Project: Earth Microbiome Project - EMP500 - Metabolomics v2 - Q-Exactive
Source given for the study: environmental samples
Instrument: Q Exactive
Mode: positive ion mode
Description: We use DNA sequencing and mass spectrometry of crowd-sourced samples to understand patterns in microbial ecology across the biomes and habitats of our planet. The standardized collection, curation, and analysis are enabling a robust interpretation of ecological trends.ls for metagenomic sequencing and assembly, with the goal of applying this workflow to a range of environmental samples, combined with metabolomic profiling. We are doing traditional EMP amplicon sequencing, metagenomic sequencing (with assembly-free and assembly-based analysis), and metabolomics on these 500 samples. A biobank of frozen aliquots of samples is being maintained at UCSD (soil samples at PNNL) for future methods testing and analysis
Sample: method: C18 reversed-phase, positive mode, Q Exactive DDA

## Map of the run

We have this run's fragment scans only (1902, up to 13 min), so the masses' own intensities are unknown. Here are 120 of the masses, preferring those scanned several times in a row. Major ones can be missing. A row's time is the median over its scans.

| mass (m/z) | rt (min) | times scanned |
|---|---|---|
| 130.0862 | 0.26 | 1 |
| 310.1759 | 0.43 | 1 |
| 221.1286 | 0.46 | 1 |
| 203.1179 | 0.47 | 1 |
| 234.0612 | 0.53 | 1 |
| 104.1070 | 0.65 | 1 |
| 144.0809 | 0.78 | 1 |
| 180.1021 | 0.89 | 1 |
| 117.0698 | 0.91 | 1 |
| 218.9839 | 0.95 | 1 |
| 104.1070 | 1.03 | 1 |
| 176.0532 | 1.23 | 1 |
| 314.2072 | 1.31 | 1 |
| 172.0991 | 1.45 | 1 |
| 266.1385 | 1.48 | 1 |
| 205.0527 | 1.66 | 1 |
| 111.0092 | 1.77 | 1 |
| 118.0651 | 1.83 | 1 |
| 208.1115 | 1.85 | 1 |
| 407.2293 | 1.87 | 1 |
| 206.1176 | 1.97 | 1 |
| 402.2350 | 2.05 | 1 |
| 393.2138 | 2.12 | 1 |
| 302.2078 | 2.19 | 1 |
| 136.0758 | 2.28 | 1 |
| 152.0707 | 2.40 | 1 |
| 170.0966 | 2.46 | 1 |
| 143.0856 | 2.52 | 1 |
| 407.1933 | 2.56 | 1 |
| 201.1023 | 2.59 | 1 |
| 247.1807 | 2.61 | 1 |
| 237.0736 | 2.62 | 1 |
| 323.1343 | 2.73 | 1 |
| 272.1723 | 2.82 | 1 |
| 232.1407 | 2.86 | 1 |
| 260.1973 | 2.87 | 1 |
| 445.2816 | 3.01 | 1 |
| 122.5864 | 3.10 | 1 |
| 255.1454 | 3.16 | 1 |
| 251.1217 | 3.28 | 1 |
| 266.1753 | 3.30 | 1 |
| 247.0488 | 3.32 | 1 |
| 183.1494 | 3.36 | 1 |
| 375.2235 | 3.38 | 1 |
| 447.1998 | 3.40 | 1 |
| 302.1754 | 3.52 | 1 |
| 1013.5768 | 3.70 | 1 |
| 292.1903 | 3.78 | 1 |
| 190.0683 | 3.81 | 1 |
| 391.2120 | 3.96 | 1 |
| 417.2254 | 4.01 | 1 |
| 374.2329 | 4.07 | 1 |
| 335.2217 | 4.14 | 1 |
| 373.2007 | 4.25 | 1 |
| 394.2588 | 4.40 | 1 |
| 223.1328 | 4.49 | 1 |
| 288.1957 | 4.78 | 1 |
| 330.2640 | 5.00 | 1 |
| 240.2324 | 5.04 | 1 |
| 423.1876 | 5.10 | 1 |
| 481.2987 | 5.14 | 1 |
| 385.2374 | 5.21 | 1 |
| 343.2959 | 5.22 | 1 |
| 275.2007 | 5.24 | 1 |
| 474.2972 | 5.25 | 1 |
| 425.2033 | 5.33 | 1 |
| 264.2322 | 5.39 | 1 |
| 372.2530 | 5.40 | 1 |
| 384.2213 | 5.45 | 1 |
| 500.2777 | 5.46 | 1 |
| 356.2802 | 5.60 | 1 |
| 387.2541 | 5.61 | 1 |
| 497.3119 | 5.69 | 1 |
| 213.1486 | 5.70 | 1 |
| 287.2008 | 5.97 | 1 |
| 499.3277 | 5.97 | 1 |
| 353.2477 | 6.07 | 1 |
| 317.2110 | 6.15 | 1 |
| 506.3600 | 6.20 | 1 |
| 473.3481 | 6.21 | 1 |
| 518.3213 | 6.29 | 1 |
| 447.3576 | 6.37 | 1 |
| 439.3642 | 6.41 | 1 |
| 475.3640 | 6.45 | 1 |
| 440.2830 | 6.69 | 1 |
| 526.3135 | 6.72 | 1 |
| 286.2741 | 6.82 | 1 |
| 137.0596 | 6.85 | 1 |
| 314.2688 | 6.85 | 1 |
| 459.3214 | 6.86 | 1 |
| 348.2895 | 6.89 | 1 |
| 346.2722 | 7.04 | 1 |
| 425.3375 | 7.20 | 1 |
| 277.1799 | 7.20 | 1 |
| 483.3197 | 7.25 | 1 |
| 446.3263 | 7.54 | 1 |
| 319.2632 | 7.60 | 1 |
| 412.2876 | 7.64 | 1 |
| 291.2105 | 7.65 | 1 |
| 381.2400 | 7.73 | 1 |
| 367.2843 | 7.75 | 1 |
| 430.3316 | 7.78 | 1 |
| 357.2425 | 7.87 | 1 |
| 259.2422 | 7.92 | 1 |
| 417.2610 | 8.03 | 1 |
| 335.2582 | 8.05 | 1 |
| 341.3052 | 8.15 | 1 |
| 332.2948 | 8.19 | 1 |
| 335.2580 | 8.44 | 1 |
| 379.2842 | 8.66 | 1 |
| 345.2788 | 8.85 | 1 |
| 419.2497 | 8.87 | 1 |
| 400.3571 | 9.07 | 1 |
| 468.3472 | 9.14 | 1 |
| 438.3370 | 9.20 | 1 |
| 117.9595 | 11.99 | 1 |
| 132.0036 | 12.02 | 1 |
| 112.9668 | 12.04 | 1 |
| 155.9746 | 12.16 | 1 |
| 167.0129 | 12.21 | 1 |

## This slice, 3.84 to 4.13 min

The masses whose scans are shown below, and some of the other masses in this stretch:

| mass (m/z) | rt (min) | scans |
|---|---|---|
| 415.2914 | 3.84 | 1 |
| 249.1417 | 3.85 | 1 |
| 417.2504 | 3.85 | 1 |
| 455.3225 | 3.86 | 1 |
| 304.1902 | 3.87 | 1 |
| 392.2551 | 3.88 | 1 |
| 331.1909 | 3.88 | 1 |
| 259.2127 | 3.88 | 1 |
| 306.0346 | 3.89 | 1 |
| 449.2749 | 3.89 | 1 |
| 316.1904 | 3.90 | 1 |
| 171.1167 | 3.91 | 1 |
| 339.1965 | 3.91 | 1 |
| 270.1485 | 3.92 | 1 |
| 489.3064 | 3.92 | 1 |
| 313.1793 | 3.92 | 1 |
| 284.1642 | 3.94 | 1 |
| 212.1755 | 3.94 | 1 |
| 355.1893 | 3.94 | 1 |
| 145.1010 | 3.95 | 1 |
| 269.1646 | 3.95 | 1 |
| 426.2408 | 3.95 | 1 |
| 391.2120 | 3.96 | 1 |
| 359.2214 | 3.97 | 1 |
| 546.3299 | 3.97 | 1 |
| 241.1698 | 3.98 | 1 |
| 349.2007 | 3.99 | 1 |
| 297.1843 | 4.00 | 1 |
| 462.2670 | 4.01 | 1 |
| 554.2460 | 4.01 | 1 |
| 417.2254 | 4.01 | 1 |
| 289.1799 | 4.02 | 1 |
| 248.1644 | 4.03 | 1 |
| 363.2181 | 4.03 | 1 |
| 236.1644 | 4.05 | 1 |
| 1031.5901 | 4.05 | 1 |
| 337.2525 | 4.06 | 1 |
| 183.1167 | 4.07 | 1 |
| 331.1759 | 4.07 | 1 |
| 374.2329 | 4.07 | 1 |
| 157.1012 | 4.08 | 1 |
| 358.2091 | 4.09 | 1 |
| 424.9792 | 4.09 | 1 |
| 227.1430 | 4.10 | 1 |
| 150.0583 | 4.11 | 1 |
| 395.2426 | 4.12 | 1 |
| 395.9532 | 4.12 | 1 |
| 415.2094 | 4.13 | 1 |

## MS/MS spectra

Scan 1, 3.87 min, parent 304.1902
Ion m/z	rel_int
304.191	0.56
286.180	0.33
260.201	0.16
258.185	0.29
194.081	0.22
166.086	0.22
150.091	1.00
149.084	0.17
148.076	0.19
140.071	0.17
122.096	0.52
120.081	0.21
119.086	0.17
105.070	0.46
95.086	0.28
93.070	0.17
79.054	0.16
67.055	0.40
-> Assigned product ions: 150.091 C9H12NO+, 122.096 C8H12N+, 105.070 C8H9+. Tentative composition C18H26NO3+.

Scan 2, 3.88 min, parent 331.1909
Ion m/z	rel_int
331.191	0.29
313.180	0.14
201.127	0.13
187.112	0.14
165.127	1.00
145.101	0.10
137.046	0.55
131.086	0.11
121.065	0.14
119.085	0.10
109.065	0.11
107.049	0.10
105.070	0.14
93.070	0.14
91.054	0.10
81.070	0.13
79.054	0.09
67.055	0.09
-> Peaks explained: 165.127 C11H17O+, 105.070 C8H9+. Ion formula C20H27O4+; adduct and structure open.

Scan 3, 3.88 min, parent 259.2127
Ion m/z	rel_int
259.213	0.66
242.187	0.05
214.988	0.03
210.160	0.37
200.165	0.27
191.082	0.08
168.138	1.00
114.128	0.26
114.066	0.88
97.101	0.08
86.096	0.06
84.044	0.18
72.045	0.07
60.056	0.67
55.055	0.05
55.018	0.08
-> Assigned product ions: 168.138 C10H18NO+, 114.066 C4H8N3O+. C12H27N4O2+; most likely C12H26N4O2 as [M+H]+. No structure assigned. Class: Carboxylic acids and derivatives.

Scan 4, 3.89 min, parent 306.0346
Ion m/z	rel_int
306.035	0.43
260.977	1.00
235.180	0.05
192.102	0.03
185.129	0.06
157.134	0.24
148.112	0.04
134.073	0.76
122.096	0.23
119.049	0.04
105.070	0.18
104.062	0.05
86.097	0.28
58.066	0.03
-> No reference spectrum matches. Candidate ion formulas, none certain: C15H13ClNO2S+ 0.77; C8H14NNaO8P+ 0.14. If right, neutral C15H12ClNO2S, [M+H]+. Mass differences fit C2H7N to 260.977. Low-mass fragments fit 105.070 C8H9+, 86.097 C5H12N+.

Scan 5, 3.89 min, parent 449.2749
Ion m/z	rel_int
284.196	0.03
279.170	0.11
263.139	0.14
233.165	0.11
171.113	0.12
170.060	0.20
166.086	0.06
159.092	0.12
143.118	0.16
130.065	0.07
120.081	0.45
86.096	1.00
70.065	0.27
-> Fragments: 120.081 C8H10N+, 86.096 C5H12N+. C23H37N4O5+; most likely C23H36N4O5 as [M+H]+. No structure assigned. Class: Polypeptides.

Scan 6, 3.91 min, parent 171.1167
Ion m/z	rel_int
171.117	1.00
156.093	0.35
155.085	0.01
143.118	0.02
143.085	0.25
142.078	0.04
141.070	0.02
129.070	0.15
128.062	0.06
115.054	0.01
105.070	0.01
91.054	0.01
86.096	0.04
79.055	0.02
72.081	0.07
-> Assigned product ions: 143.085 C11H11+, 141.070 C11H9+, 129.070 C10H9+. Formula only (level 4): ion C13H15+; adduct uncertain.

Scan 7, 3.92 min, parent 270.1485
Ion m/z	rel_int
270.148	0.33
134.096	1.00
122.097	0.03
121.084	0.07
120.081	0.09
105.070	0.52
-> Fragments: 134.096 C9H12N+, 120.081 C8H10N+, 105.070 C8H9+. C17H20NO2+; most likely C17H19NO2 as [M+H]+. No structure assigned.
Ranked candidates for C17H19NO2 [M+H]+:
  4-[2-(3-phenylprop-2-enylamino)ethyl]benzene-1,2-diol, Oc1ccc(CCNCC=Cc2ccccc2)cc1O: 0.26
  3-phenyl-2-(2-phenylethylamino)propanoic acid, O=C(O)C(Cc1ccccc1)NCCc1ccccc1: 0.08
  2-phenyl-3-(2-phenylethylamino)propanoic acid, O=C(O)C(CNCCc1ccccc1)c1ccccc1: 0.07
  other: 0.59

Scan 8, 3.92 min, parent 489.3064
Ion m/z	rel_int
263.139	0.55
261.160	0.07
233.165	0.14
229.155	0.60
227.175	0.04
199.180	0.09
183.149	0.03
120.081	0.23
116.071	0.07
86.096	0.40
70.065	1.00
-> Assigned product ions: 263.139 C14H19N2O3+, 229.155 C11H21N2O3+, 86.096 C5H12N+, 70.065 C4H8N+. Ion formula C26H41N4O5+; adduct and structure open. Class: Polypeptides.

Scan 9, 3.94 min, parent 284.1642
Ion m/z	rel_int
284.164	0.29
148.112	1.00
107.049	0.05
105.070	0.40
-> Fragment formulas: 148.112 C10H14N+, 105.070 C8H9+. C18H22NO2+; most likely C18H21NO2 as [M+H]+. No structure assigned.

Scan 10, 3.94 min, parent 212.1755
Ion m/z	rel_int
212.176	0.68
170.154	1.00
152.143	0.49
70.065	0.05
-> Fragment formulas: 170.154 C10H20NO+, 152.143 C10H18N+, 70.065 C4H8N+. C11H22N3O+; most likely C11H21N3O as [M+H]+. No structure assigned.

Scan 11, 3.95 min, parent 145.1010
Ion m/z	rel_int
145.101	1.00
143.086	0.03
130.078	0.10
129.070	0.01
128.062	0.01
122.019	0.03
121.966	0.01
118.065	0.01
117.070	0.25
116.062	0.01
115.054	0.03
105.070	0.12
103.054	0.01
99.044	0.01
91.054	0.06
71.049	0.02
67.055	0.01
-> Peaks explained: 117.070 C9H9+, 115.054 C9H7+, 105.070 C8H9+, 91.054 C7H7+. Ion formula C11H13+; adduct and structure open.

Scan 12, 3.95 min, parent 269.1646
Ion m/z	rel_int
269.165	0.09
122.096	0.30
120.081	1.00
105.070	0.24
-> Assigned product ions: 122.096 C8H12N+, 120.081 C8H10N+. C17H21N2O+; most likely C17H20N2O as [M+H]+. No structure assigned.
Ranked candidates for C17H20N2O [M+H]+:
  2-amino-3-phenyl-N-(2-phenylethyl)propanamide, NC(Cc1ccccc1)C(=O)NCCc1ccccc1 (in silico): 0.14
  other: 0.86

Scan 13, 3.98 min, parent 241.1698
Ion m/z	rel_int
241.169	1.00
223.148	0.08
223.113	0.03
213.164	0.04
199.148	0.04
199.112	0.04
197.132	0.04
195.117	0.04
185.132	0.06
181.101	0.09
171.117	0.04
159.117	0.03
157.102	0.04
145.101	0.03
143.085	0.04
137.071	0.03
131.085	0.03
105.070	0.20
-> Peaks explained: 185.132 C14H17+, 181.101 C14H13+, 171.117 C13H15+, 105.070 C8H9+. Tentative composition C16H21N2+.

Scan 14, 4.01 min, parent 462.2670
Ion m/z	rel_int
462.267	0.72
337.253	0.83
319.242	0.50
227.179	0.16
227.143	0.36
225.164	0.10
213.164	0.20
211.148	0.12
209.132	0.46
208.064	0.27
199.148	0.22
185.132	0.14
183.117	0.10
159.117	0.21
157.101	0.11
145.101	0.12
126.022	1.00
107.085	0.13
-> Assigned product ions: 337.253 C24H33O+, 319.242 C24H31+, 227.143 C16H19O+, 209.132 C16H17+, 208.064 C7H14NO4S+, 126.022 C2H8NO3S+. Tentative composition C26H40NO4S+.

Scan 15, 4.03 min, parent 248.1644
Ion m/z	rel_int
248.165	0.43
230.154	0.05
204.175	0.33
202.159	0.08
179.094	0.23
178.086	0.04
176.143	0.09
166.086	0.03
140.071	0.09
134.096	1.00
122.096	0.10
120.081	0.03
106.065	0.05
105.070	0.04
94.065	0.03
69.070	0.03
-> Assigned product ions: 204.175 C14H22N+, 134.096 C9H12N+, 122.096 C8H12N+. C15H22NO2+; most likely C15H21NO2 as [M+H]+. No structure assigned.

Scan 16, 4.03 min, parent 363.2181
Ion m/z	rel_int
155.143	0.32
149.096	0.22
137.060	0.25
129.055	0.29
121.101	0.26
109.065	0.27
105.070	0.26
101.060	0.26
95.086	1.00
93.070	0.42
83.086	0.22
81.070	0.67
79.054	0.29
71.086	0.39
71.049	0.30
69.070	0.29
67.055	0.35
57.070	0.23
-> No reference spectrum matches. No confident formula. Low-mass fragments fit 95.086 C7H11+, 93.070 C7H9+, 81.070 C6H9+, 71.086 C5H11+, 67.055 C5H7+.

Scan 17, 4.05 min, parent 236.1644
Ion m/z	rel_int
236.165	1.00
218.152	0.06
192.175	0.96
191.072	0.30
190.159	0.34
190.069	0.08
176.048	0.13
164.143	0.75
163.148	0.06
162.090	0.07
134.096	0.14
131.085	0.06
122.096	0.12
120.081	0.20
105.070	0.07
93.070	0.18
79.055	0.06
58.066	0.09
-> Fragments: 192.175 C13H22N+, 190.159 C13H20N+, 164.143 C11H18N+, 134.096 C9H12N+, 120.081 C8H10N+, 93.070 C7H9+. Ion formula C14H22NO2+; adduct and structure open.

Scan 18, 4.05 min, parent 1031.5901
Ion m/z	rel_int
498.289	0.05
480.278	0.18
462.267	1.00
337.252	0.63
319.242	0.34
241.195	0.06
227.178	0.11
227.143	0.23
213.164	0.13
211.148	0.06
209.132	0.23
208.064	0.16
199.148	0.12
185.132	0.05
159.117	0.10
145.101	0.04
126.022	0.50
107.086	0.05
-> Peaks explained: 462.267 C26H40NO4S+, 126.022 C2H8NO3S+. Ion formula C52H91N2O14S2+; adduct and structure open. Class: Steroids and steroid derivatives.

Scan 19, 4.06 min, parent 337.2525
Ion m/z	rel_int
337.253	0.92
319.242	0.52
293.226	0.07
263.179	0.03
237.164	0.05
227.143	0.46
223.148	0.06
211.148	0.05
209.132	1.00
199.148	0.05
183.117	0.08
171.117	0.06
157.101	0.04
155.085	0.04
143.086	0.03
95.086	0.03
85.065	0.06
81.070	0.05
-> Assigned ions: 319.242 C24H31+, 293.226 C22H29+, 227.143 C16H19O+, 209.132 C16H17+, 183.117 C14H15+, 85.065 C5H9O+. Tentative composition C24H33O+.

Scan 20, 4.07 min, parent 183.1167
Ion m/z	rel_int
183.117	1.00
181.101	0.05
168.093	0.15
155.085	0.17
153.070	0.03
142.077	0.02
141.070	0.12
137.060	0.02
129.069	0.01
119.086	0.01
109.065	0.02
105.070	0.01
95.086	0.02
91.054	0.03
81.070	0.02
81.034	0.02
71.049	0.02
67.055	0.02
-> Assigned ions: 155.085 C12H11+, 153.070 C12H9+, 141.070 C11H9+, 91.054 C7H7+, 81.070 C6H9+, 67.055 C5H7+. Ion formula C14H15+; adduct and structure open.

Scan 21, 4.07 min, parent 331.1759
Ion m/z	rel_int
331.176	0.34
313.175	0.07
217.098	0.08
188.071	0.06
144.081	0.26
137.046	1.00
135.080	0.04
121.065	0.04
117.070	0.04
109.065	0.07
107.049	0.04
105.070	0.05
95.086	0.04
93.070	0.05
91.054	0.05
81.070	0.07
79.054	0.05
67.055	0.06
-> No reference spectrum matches. No confident formula. Low-mass fragments fit 144.081 C10H10N+, 137.046 C5H5N4O+, 109.065 C7H9O+, 81.070 C6H9+, 67.055 C5H7+.

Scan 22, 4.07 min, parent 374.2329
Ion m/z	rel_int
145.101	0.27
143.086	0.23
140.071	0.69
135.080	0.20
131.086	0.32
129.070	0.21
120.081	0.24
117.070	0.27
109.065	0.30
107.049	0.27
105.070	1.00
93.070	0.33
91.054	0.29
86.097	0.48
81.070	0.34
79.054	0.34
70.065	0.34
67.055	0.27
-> Fragment formulas: 140.071 C7H10NO2+, 105.070 C8H9+, 86.097 C5H12N+. Ion formula C22H32NO4+; adduct and structure open.

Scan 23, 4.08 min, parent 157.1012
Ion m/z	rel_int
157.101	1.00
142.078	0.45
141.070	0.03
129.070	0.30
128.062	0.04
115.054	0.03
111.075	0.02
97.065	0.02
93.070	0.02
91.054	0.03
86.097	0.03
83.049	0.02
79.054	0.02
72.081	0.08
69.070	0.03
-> Peaks explained: 141.070 C11H9+, 129.070 C10H9+, 115.054 C9H7+. Ion formula C12H13+; adduct and structure open.

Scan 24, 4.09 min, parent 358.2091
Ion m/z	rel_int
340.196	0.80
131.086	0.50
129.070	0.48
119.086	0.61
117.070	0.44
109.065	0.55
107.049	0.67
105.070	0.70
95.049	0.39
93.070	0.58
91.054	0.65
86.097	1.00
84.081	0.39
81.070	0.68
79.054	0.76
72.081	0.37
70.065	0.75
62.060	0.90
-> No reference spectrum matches. No confident formula. Low-mass fragments fit 105.070 C8H9+, 86.097 C5H12N+, 79.054 C6H7+, 70.065 C4H8N+, 62.060 C2H8NO+.

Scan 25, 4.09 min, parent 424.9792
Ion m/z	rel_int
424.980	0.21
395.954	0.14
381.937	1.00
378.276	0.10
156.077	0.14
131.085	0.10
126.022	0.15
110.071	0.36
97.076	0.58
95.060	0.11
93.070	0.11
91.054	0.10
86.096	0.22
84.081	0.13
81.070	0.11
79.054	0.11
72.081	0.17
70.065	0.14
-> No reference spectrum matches. No confident formula. Low-mass fragments fit 110.071 C5H8N3+, 97.076 C5H9N2+, 86.096 C5H12N+, 72.081 C4H10N+, 70.065 C4H8N+.

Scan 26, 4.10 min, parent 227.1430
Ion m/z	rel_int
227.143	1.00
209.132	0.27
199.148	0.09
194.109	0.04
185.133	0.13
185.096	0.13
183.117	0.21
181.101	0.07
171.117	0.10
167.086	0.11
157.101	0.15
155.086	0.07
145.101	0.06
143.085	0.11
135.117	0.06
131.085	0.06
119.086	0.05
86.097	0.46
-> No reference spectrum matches. No confident formula. Mass differences fit H2O to 209.132, CO to 199.148, C2H2O to 185.133, C3H6 to 185.096. Low-mass fragments fit 171.117 C13H15+, 157.101 C12H13+, 155.086 C12H11+, 143.085 C11H11+, 135.117 C10H15+.

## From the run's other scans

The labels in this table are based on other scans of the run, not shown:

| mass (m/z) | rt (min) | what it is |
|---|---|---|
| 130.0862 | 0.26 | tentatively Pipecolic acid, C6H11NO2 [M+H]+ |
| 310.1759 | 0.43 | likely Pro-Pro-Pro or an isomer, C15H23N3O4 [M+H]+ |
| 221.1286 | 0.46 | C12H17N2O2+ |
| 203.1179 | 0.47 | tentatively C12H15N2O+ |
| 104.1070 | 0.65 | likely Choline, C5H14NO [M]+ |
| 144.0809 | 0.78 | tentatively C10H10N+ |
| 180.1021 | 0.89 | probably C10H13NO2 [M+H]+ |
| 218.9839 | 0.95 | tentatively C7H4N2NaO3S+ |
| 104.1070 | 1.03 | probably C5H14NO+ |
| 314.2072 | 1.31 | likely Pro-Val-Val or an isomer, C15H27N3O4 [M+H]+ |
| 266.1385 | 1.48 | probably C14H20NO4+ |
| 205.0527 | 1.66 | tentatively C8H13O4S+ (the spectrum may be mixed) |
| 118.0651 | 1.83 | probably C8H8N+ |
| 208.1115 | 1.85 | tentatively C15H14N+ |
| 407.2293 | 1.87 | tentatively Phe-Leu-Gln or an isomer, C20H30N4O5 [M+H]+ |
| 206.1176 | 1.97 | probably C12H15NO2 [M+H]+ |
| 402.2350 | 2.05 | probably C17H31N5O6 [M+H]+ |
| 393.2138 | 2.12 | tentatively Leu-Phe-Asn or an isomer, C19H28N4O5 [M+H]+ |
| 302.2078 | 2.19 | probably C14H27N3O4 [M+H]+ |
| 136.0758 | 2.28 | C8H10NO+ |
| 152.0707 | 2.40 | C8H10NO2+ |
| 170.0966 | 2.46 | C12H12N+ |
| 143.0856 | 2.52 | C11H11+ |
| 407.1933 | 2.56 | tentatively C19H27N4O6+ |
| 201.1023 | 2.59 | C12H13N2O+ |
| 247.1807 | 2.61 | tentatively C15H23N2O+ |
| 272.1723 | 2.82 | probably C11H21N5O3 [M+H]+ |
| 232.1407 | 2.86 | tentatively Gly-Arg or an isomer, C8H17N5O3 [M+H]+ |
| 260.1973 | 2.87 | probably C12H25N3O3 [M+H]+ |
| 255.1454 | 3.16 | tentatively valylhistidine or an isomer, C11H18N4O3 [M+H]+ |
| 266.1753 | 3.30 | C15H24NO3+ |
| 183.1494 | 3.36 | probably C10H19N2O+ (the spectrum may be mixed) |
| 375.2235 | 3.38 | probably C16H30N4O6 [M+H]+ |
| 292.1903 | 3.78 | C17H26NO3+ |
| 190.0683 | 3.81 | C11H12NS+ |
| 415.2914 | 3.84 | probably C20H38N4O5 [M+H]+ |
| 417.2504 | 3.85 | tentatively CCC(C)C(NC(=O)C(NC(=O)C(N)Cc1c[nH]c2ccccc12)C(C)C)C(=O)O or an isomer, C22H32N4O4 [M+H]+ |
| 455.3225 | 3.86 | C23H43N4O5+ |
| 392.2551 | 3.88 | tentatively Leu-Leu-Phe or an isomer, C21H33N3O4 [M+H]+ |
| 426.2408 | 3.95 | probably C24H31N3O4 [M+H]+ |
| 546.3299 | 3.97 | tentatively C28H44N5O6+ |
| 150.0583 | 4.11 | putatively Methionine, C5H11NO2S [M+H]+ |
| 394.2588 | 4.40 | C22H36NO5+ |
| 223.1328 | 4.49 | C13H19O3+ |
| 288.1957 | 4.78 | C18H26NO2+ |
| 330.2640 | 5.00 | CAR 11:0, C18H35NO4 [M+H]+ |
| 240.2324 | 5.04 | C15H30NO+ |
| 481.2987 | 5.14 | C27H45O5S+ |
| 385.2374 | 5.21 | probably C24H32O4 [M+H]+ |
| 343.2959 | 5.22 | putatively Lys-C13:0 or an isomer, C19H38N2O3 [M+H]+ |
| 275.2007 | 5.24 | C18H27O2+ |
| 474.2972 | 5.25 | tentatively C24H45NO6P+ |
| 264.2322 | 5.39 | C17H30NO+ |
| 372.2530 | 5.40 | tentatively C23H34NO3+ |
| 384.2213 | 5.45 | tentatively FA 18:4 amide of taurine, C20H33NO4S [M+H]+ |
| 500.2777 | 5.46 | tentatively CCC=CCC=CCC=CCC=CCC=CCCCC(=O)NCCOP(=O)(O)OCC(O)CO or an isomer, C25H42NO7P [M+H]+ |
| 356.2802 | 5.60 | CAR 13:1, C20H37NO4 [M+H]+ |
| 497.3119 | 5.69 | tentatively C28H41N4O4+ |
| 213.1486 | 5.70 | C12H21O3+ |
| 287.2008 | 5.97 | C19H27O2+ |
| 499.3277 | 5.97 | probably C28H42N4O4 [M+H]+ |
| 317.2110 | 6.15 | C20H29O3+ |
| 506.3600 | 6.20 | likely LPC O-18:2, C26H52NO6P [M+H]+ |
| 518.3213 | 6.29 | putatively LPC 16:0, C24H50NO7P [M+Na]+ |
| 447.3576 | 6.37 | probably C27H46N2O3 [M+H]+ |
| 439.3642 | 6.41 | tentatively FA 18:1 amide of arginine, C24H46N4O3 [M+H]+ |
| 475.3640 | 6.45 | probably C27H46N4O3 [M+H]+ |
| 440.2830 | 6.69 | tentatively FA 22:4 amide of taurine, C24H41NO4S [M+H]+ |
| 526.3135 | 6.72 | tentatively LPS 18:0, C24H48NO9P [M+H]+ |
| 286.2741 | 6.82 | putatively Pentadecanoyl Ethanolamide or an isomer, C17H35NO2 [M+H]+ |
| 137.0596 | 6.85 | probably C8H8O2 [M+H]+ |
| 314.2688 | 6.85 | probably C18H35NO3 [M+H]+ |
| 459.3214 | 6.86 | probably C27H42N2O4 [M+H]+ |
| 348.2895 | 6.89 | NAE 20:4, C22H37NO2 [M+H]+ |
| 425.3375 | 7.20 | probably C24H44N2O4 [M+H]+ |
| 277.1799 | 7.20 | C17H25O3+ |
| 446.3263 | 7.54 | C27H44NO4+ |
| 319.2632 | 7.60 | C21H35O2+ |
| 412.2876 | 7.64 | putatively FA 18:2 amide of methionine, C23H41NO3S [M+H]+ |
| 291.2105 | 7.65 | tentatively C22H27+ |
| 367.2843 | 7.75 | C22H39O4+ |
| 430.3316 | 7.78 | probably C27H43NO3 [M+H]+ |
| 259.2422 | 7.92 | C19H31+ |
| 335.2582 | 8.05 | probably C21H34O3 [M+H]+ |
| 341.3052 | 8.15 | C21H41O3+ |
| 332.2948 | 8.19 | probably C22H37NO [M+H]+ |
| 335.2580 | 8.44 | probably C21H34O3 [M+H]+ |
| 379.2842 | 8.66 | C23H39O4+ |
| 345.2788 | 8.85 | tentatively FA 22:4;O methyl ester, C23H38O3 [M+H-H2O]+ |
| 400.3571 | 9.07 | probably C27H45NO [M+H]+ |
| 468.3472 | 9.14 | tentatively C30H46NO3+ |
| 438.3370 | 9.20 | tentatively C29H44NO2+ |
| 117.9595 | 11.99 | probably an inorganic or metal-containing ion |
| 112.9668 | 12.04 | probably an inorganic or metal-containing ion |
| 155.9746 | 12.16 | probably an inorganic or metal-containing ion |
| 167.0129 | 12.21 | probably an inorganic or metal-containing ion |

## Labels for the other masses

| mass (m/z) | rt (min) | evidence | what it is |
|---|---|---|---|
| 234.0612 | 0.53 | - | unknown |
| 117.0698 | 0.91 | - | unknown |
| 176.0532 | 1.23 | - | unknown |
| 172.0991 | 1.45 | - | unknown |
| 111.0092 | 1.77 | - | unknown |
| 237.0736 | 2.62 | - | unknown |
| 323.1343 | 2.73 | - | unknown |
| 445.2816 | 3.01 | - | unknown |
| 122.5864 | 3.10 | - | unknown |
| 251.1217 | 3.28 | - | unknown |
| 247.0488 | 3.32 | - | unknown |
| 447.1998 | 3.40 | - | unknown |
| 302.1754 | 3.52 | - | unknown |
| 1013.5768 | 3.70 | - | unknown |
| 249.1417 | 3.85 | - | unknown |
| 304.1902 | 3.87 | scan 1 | tentatively C18H26NO3+ |
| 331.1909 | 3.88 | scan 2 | C20H27O4+ |
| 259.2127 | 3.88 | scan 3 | probably C12H26N4O2 [M+H]+ |
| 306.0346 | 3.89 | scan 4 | unknown |
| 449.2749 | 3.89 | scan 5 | probably C23H36N4O5 [M+H]+ |
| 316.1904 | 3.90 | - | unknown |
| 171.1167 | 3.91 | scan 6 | C13H15+ |
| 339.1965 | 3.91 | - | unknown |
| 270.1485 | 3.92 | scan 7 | probably C17H19NO2 [M+H]+ |
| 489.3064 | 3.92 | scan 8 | C26H41N4O5+ |
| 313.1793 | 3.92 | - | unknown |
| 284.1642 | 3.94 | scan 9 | probably C18H21NO2 [M+H]+ |
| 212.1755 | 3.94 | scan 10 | probably C11H21N3O [M+H]+ |
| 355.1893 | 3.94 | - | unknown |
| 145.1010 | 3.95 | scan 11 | C11H13+ |
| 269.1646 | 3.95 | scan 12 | probably C17H20N2O [M+H]+ |
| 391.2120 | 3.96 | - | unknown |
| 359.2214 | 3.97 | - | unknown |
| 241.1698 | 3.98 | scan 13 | tentatively C16H21N2+ |
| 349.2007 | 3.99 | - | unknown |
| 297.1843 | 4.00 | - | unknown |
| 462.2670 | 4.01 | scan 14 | tentatively C26H40NO4S+ |
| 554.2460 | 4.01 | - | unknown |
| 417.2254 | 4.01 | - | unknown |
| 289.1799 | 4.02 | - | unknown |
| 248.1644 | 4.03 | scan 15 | probably C15H21NO2 [M+H]+ |
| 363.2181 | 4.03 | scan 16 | unknown |
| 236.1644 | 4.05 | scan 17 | C14H22NO2+ |
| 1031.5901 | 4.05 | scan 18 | C52H91N2O14S2+ |
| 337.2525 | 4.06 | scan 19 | tentatively C24H33O+ |
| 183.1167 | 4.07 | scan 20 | C14H15+ |
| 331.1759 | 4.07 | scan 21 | unknown |
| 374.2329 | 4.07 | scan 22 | C22H32NO4+ |
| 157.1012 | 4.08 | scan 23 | C12H13+ |
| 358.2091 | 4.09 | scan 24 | unknown |
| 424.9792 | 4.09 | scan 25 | unknown |
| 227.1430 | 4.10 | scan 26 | unknown |
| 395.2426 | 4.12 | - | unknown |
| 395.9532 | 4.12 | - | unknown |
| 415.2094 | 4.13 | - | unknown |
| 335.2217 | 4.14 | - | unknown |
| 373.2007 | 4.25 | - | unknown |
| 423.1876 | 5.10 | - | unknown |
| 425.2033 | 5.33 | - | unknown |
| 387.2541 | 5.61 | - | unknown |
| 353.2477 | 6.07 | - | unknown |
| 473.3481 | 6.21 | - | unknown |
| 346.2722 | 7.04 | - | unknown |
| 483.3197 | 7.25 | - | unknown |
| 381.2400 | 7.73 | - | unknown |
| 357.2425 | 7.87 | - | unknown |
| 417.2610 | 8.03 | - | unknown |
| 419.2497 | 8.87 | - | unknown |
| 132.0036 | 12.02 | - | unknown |